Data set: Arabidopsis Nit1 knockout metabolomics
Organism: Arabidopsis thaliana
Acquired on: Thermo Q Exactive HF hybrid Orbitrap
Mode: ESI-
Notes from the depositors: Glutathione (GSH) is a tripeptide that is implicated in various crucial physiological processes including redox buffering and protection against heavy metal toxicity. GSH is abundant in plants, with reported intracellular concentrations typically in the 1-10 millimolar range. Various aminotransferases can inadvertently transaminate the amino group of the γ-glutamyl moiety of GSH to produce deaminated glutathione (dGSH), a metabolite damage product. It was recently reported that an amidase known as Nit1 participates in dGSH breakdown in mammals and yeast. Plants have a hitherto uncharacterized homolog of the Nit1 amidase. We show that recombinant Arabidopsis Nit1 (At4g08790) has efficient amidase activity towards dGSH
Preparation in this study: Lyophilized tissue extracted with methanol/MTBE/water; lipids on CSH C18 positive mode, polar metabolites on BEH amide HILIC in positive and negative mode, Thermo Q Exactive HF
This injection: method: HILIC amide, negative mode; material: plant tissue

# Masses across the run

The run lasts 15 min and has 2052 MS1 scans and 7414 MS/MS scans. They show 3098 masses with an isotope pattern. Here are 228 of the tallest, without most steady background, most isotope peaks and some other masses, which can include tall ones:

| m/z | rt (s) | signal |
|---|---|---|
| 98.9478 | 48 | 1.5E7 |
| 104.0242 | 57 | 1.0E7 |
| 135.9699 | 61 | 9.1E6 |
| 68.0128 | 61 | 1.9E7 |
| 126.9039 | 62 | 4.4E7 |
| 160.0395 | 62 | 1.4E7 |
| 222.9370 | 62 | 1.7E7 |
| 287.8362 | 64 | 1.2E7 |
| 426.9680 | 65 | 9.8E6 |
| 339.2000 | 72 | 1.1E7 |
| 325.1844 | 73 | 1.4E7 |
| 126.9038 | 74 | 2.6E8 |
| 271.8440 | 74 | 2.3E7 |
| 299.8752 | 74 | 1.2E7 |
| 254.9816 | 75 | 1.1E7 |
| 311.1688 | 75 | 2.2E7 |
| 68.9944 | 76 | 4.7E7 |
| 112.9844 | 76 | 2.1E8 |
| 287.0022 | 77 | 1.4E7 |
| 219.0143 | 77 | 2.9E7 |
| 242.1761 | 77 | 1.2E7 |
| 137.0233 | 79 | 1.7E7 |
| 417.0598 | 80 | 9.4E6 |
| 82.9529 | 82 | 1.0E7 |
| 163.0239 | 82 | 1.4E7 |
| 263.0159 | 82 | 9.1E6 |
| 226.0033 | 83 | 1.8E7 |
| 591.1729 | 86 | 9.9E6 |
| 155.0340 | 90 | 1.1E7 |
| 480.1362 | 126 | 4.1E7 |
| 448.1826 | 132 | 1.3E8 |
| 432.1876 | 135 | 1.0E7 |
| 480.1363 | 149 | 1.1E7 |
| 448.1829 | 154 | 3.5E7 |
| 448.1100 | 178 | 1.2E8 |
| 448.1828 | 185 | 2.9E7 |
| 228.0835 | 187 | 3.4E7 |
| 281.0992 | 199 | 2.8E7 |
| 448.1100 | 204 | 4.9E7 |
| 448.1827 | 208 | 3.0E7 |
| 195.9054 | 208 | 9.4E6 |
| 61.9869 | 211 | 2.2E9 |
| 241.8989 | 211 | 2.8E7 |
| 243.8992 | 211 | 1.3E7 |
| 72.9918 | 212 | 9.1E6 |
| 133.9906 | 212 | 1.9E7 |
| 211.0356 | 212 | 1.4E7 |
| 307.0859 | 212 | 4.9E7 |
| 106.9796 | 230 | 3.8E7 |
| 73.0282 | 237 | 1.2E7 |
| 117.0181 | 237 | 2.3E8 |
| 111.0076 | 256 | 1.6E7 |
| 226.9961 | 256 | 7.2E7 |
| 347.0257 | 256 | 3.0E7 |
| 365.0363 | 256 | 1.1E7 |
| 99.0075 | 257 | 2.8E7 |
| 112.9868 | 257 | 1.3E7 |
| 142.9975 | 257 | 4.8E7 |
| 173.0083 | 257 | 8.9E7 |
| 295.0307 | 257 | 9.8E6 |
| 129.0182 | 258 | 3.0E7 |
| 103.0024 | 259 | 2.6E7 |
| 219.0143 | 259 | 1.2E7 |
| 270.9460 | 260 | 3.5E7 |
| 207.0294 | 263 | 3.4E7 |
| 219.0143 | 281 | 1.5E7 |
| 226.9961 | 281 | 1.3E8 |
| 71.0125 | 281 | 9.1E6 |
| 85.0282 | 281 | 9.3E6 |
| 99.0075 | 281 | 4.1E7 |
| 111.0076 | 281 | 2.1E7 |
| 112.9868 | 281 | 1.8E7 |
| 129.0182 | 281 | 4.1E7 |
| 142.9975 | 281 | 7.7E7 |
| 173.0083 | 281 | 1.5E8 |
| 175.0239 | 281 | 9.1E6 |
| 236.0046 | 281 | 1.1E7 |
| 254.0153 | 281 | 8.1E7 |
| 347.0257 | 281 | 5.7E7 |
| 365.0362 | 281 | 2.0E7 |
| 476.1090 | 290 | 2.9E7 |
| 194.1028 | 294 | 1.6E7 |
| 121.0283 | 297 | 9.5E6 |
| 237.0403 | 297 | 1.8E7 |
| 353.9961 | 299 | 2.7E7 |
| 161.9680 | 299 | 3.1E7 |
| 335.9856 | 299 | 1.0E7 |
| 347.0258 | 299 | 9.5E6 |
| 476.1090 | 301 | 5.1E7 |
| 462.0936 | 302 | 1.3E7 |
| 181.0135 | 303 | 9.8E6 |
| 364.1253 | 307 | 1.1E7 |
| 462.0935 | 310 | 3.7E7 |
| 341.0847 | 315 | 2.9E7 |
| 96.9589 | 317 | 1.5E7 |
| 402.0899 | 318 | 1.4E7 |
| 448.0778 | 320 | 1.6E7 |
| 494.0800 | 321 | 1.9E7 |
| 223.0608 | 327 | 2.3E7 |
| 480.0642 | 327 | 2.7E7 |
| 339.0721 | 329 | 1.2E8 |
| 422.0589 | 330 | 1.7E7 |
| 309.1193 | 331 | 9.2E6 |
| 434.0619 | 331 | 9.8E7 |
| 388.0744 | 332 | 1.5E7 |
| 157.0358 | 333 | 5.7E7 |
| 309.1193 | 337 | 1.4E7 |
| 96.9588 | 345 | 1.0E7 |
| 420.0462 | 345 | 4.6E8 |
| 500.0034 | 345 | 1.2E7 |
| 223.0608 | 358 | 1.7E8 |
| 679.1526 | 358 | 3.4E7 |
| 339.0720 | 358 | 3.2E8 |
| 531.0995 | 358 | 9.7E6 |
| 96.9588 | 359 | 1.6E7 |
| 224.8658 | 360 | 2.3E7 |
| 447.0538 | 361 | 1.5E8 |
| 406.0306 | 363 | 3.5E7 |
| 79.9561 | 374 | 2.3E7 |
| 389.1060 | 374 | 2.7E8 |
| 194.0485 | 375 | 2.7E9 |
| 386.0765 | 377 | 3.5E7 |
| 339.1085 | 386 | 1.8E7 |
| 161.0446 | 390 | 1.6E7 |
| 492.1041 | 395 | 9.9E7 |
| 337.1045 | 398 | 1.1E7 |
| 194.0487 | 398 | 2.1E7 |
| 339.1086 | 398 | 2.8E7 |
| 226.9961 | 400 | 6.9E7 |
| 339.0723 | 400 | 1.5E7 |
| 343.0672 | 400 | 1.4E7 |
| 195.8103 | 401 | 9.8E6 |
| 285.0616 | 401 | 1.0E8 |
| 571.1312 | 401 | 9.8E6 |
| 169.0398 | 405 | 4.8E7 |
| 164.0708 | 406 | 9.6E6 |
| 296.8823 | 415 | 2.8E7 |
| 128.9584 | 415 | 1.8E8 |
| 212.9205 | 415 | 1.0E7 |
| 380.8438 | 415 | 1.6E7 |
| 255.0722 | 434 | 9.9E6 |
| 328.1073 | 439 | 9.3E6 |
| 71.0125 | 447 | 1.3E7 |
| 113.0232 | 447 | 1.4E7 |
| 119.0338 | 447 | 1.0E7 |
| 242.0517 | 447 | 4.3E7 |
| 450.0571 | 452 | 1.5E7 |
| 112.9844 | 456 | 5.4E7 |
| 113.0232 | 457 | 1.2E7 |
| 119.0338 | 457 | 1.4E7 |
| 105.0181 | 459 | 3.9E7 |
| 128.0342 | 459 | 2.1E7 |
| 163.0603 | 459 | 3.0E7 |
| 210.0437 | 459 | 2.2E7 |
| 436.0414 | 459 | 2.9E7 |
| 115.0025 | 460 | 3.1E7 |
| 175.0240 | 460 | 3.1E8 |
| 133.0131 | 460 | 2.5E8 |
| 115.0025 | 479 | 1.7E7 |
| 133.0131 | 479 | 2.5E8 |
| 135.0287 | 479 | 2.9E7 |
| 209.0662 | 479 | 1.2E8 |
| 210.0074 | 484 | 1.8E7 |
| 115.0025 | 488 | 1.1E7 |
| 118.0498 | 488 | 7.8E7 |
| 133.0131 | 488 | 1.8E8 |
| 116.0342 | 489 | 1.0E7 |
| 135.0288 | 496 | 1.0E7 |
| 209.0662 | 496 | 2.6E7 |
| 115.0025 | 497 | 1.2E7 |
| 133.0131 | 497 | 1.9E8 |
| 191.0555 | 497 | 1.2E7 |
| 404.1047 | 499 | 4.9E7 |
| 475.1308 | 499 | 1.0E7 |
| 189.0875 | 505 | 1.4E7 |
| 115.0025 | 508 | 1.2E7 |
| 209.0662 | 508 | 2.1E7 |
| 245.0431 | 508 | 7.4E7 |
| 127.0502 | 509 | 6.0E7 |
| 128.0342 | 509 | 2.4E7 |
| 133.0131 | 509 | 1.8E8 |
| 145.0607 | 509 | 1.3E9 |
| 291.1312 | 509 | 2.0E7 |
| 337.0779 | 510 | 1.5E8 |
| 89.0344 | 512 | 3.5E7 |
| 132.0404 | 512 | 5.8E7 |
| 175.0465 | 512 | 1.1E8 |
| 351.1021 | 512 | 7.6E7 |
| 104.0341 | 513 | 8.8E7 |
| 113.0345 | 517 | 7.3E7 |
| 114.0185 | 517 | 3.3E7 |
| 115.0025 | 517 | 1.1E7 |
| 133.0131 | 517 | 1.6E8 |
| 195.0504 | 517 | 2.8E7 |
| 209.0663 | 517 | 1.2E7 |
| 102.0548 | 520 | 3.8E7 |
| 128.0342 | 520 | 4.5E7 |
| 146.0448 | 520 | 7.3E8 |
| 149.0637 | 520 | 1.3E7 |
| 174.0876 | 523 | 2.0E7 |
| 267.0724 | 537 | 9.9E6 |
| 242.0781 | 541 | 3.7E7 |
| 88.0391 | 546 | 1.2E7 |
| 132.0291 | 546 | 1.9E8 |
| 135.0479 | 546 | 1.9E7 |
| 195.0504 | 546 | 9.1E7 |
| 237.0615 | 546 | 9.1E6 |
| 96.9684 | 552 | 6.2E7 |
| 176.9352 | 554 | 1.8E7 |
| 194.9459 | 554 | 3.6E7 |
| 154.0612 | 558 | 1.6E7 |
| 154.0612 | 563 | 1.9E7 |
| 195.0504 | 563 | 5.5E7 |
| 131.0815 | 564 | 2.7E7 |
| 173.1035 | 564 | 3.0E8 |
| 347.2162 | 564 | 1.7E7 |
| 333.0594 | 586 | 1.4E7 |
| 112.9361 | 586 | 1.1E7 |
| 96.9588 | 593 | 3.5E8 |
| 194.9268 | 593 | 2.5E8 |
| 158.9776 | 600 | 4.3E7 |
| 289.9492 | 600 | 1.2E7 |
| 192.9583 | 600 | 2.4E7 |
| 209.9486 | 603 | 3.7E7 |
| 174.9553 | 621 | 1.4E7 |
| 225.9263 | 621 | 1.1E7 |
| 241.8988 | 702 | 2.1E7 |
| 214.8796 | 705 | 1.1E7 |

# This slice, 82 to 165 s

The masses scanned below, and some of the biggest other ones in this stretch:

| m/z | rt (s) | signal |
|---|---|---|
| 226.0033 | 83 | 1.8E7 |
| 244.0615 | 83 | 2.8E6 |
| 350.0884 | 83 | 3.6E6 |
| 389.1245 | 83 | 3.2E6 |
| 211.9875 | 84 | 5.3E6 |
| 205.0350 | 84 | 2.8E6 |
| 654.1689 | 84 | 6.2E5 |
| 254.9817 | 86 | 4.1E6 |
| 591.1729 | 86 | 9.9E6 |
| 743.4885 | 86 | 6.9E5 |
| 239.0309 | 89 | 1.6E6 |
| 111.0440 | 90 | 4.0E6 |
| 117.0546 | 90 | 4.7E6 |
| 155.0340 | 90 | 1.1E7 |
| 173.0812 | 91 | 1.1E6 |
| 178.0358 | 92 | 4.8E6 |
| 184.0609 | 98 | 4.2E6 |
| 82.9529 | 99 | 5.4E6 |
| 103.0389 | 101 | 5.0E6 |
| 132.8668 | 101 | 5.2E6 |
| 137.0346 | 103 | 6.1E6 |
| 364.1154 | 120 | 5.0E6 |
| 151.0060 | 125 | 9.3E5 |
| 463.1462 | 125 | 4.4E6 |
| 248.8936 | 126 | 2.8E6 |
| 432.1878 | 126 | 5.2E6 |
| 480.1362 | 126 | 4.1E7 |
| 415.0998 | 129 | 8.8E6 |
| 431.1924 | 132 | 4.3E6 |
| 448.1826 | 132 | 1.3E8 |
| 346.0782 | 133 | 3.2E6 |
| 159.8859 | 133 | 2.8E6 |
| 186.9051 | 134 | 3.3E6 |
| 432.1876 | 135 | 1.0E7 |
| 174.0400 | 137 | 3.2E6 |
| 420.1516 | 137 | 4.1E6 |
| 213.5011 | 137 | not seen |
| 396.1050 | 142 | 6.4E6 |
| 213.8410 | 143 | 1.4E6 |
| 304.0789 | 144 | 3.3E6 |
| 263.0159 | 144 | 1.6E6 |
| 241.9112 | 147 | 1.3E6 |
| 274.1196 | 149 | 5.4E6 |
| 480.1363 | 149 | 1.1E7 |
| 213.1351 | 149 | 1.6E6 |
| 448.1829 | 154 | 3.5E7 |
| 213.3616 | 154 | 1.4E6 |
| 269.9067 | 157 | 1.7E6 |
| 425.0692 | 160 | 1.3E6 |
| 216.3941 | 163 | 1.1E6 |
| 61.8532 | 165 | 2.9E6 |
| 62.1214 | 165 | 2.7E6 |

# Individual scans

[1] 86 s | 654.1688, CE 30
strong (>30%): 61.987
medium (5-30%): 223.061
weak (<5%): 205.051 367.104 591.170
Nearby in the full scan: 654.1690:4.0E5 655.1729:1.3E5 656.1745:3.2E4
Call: Formula candidates: C28H32NO17-, score 0.52; C29H36NO12S2-, score 0.08. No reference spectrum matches.

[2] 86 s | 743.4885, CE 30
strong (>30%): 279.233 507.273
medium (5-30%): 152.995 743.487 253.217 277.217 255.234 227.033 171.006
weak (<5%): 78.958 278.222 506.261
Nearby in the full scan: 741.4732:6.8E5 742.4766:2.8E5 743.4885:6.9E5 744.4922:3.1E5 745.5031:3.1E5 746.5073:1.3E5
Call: The fragments point to phosphatidylglycerol (or its isomer BMP): PG 16:1_18:2, C40H73O10P, [M-H]-. Chain lengths come from the fragments; sn-positions and double-bond positions are open.
Annotated peaks:
- m/z 743.487 precursor
- m/z 227.033 C13H7O4-
- m/z 171.006 C3H8O6P-
- m/z 152.995 C3H6O5P-
- m/z 78.958 O3P-

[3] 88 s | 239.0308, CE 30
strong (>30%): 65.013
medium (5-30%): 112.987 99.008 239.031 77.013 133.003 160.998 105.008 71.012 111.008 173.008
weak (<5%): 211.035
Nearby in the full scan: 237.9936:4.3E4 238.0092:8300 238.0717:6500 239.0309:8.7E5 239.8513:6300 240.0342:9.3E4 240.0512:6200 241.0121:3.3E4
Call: C9H7N2O6-; most likely C9H8N2O6 as [M-H]-. No structure assigned. Confidence 0.70.
Annotated peaks:
- m/z 239.031 precursor
- m/z 173.008 C6H5O6-
- m/z 112.987 C4HO4-
- m/z 111.008 C5H3O3-
- m/z 99.008 C4H3O3-
- m/z 77.013 C4HN2-
- m/z 71.012 C3H3O2-
- m/z 65.013 C3HN2-

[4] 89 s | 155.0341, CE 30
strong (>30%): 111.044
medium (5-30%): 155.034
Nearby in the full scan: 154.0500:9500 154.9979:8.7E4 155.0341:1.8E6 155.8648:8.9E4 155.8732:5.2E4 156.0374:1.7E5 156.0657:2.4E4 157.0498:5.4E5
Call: The ion is C7H7O4-. Another ion of the same compound would help confirm this. Confidence 0.90.
Annotated peaks:
- m/z 155.034 precursor
- m/z 111.044 C6H7O2-

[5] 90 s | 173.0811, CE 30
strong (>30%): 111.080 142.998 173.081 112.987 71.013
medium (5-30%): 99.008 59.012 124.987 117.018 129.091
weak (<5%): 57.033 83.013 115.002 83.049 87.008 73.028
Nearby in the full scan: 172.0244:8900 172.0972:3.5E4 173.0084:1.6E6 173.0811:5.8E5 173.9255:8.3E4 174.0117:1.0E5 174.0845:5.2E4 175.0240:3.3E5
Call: C8H13O4-; most likely C8H14O4 as [M-H]-. No structure assigned. Confidence 0.87. The spectrum may be mixed.
Annotated peaks:
- m/z 173.081 precursor
- m/z 129.091 C7H13O2-
- m/z 117.018 C4H5O4-
- m/z 111.080 C7H11O-
- m/z 99.008 C4H3O3-
- m/z 83.013 C4H3O2-
- m/z 71.013 C3H3O2-
- m/z 59.012 C2H3O2-
- m/z 57.033 C3H5O-
Chance of each structure for C8H14O4 [M-H]-:
- Suberic acid, O=C(O)CCCCCCC(=O)O 0.22
- 2,4-dimethyladipic acid, CC(CC(=O)O)CC(C)C(=O)O 0.07
- none of these 0.71

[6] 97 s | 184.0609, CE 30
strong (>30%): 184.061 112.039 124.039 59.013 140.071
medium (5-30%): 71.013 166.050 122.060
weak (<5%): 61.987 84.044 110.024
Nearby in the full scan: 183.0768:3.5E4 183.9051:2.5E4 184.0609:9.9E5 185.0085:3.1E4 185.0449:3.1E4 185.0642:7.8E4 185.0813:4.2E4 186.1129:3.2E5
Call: The ion is C8H10NO4-. Confidence 1.00.
Annotated peaks:
- m/z 184.061 precursor
- m/z 166.050 C8H8NO3-
- m/z 140.071 C7H10NO2-
- m/z 124.039 C6H6NO2-
- m/z 122.060 C7H8NO-
- m/z 112.039 C5H6NO2-
- m/z 71.013 C3H3O2-
- m/z 59.013 C2H3O2-

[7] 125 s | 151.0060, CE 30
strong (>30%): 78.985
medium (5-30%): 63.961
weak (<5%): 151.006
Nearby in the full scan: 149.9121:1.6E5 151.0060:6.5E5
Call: C4H7O4S-; most likely C4H8O4S as [M-H]-. No structure assigned. Confidence 0.82.
Annotated peaks:
- m/z 151.006 precursor
- m/z 78.985 CH3O2S-
Chance of each structure for C4H8O4S [M-H]-:
- 3-(methylsulfonyl)propanoic acid, CS(=O)(=O)CCC(=O)O 0.10
- none of these 0.90

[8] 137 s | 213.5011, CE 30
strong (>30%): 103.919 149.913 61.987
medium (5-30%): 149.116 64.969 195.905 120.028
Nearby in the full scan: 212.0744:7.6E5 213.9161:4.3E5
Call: Reads as inorganic or metal-containing ion. Confidence 0.65.

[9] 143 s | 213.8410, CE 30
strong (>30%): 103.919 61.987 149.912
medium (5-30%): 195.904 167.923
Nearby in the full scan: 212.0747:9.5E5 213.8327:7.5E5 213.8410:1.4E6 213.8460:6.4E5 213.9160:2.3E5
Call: Reads as inorganic or metal-containing ion. Confidence 0.65. The spectrum may be mixed.

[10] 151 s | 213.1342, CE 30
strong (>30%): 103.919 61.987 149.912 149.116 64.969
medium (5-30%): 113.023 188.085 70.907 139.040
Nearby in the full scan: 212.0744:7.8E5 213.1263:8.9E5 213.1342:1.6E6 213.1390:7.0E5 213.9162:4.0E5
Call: Mass differences fit CH2O2 + H2O to 149.116. Small ions: 149.116 C7H17O3-. No formula scored well. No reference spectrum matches.

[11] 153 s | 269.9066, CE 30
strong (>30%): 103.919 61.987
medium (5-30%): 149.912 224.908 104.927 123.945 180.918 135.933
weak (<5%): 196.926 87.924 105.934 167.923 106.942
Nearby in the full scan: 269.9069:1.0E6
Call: Reads as inorganic or metal-containing ion. Confidence 0.80.

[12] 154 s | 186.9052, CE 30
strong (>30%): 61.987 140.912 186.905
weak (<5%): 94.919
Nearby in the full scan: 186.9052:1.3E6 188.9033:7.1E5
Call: Reads as inorganic or metal-containing ion. Confidence 0.80.

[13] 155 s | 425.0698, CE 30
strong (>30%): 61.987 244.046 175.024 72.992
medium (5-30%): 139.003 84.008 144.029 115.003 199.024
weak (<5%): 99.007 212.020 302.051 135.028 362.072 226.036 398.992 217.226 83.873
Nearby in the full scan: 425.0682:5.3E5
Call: Small ions: 115.003 C4H3O4-, 84.008 C3H2NO2-, 72.992 C2HO3-. Formula candidates: C14H21N2O9S2-, score 0.24. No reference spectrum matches.

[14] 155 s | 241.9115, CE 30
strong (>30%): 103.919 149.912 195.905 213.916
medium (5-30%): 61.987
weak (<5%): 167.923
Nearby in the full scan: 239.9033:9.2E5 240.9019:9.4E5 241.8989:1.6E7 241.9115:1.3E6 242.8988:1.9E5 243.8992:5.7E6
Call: Reads as inorganic or metal-containing ion. Confidence 0.80. The spectrum may be mixed.

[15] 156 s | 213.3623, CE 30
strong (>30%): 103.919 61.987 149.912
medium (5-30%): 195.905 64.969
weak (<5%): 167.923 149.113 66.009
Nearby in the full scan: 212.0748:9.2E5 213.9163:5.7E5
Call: Reads as inorganic or metal-containing ion. Confidence 0.80.

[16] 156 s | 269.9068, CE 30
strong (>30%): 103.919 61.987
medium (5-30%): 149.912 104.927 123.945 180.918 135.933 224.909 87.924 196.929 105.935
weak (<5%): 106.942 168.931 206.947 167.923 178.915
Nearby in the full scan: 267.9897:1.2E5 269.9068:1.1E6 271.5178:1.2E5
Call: Reads as inorganic or metal-containing ion. Confidence 0.80.

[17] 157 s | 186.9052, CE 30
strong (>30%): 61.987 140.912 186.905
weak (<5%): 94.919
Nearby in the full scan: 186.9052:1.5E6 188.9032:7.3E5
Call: Reads as inorganic or metal-containing ion. Confidence 0.80.

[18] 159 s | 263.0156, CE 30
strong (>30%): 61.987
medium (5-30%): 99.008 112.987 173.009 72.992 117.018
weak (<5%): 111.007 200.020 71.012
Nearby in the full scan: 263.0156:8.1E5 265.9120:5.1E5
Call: Tentative composition C7H7N2O9-. Confidence 0.70.
Annotated peaks:
- m/z 173.009 C6H5O6-
- m/z 117.018 C4H5O4-
- m/z 112.987 C4HO4-
- m/z 99.008 C4H3O3-
- m/z 72.992 C2HO3-

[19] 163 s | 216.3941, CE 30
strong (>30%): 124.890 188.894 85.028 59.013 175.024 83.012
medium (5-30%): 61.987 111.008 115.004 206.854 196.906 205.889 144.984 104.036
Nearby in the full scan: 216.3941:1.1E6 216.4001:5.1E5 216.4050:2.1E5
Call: No formula scored well. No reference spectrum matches.

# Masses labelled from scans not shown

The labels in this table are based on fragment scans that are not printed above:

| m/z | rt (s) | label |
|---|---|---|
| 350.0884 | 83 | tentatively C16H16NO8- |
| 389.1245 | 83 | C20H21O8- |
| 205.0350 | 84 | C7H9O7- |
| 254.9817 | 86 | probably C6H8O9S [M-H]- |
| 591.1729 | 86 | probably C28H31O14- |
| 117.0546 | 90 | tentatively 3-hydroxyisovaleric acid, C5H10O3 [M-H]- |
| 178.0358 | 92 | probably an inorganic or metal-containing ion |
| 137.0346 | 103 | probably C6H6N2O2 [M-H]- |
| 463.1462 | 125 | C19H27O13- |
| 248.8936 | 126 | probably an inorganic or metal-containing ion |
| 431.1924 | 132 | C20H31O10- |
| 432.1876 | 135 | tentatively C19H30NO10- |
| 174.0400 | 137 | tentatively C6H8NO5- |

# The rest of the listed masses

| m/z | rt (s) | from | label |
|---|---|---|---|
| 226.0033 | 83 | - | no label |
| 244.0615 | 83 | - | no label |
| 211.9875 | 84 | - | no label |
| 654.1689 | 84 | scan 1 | no label |
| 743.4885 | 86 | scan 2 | PG 16:1_18:2 or its isomer BMP, C40H73O10P [M-H]- |
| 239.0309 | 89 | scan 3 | probably C9H8N2O6 [M-H]- |
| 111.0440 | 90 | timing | probably an in-source fragment of the molecule that gives 155.0340 (C7H7O4-) |
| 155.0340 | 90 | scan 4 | probably C7H7O4- |
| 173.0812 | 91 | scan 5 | probably C8H14O4 [M-H]- (the spectrum may be mixed) |
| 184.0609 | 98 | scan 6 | C8H10NO4- |
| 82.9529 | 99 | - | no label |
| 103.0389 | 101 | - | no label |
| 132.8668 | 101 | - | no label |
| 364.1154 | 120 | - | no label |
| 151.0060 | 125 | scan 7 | probably C4H8O4S [M-H]- |
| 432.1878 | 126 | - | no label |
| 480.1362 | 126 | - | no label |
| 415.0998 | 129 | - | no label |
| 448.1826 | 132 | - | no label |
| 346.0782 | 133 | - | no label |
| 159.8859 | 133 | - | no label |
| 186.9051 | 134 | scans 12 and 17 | probably an inorganic or metal-containing ion |
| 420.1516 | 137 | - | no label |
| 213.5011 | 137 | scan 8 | probably an inorganic or metal-containing ion (not in the survey scan, so doubtful) |
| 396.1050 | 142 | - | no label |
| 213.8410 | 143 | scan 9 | probably an inorganic or metal-containing ion |
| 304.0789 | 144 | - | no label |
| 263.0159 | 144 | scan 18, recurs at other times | tentatively C7H7N2O9- (perhaps background, or a peak's tail) |
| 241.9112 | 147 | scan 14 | probably an inorganic or metal-containing ion |
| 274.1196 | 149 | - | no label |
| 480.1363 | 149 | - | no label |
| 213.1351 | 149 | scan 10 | no label |
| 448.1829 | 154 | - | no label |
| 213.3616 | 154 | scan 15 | probably an inorganic or metal-containing ion |
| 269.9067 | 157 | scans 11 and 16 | probably an inorganic or metal-containing ion |
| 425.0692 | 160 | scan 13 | no label |
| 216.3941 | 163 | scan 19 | no label |
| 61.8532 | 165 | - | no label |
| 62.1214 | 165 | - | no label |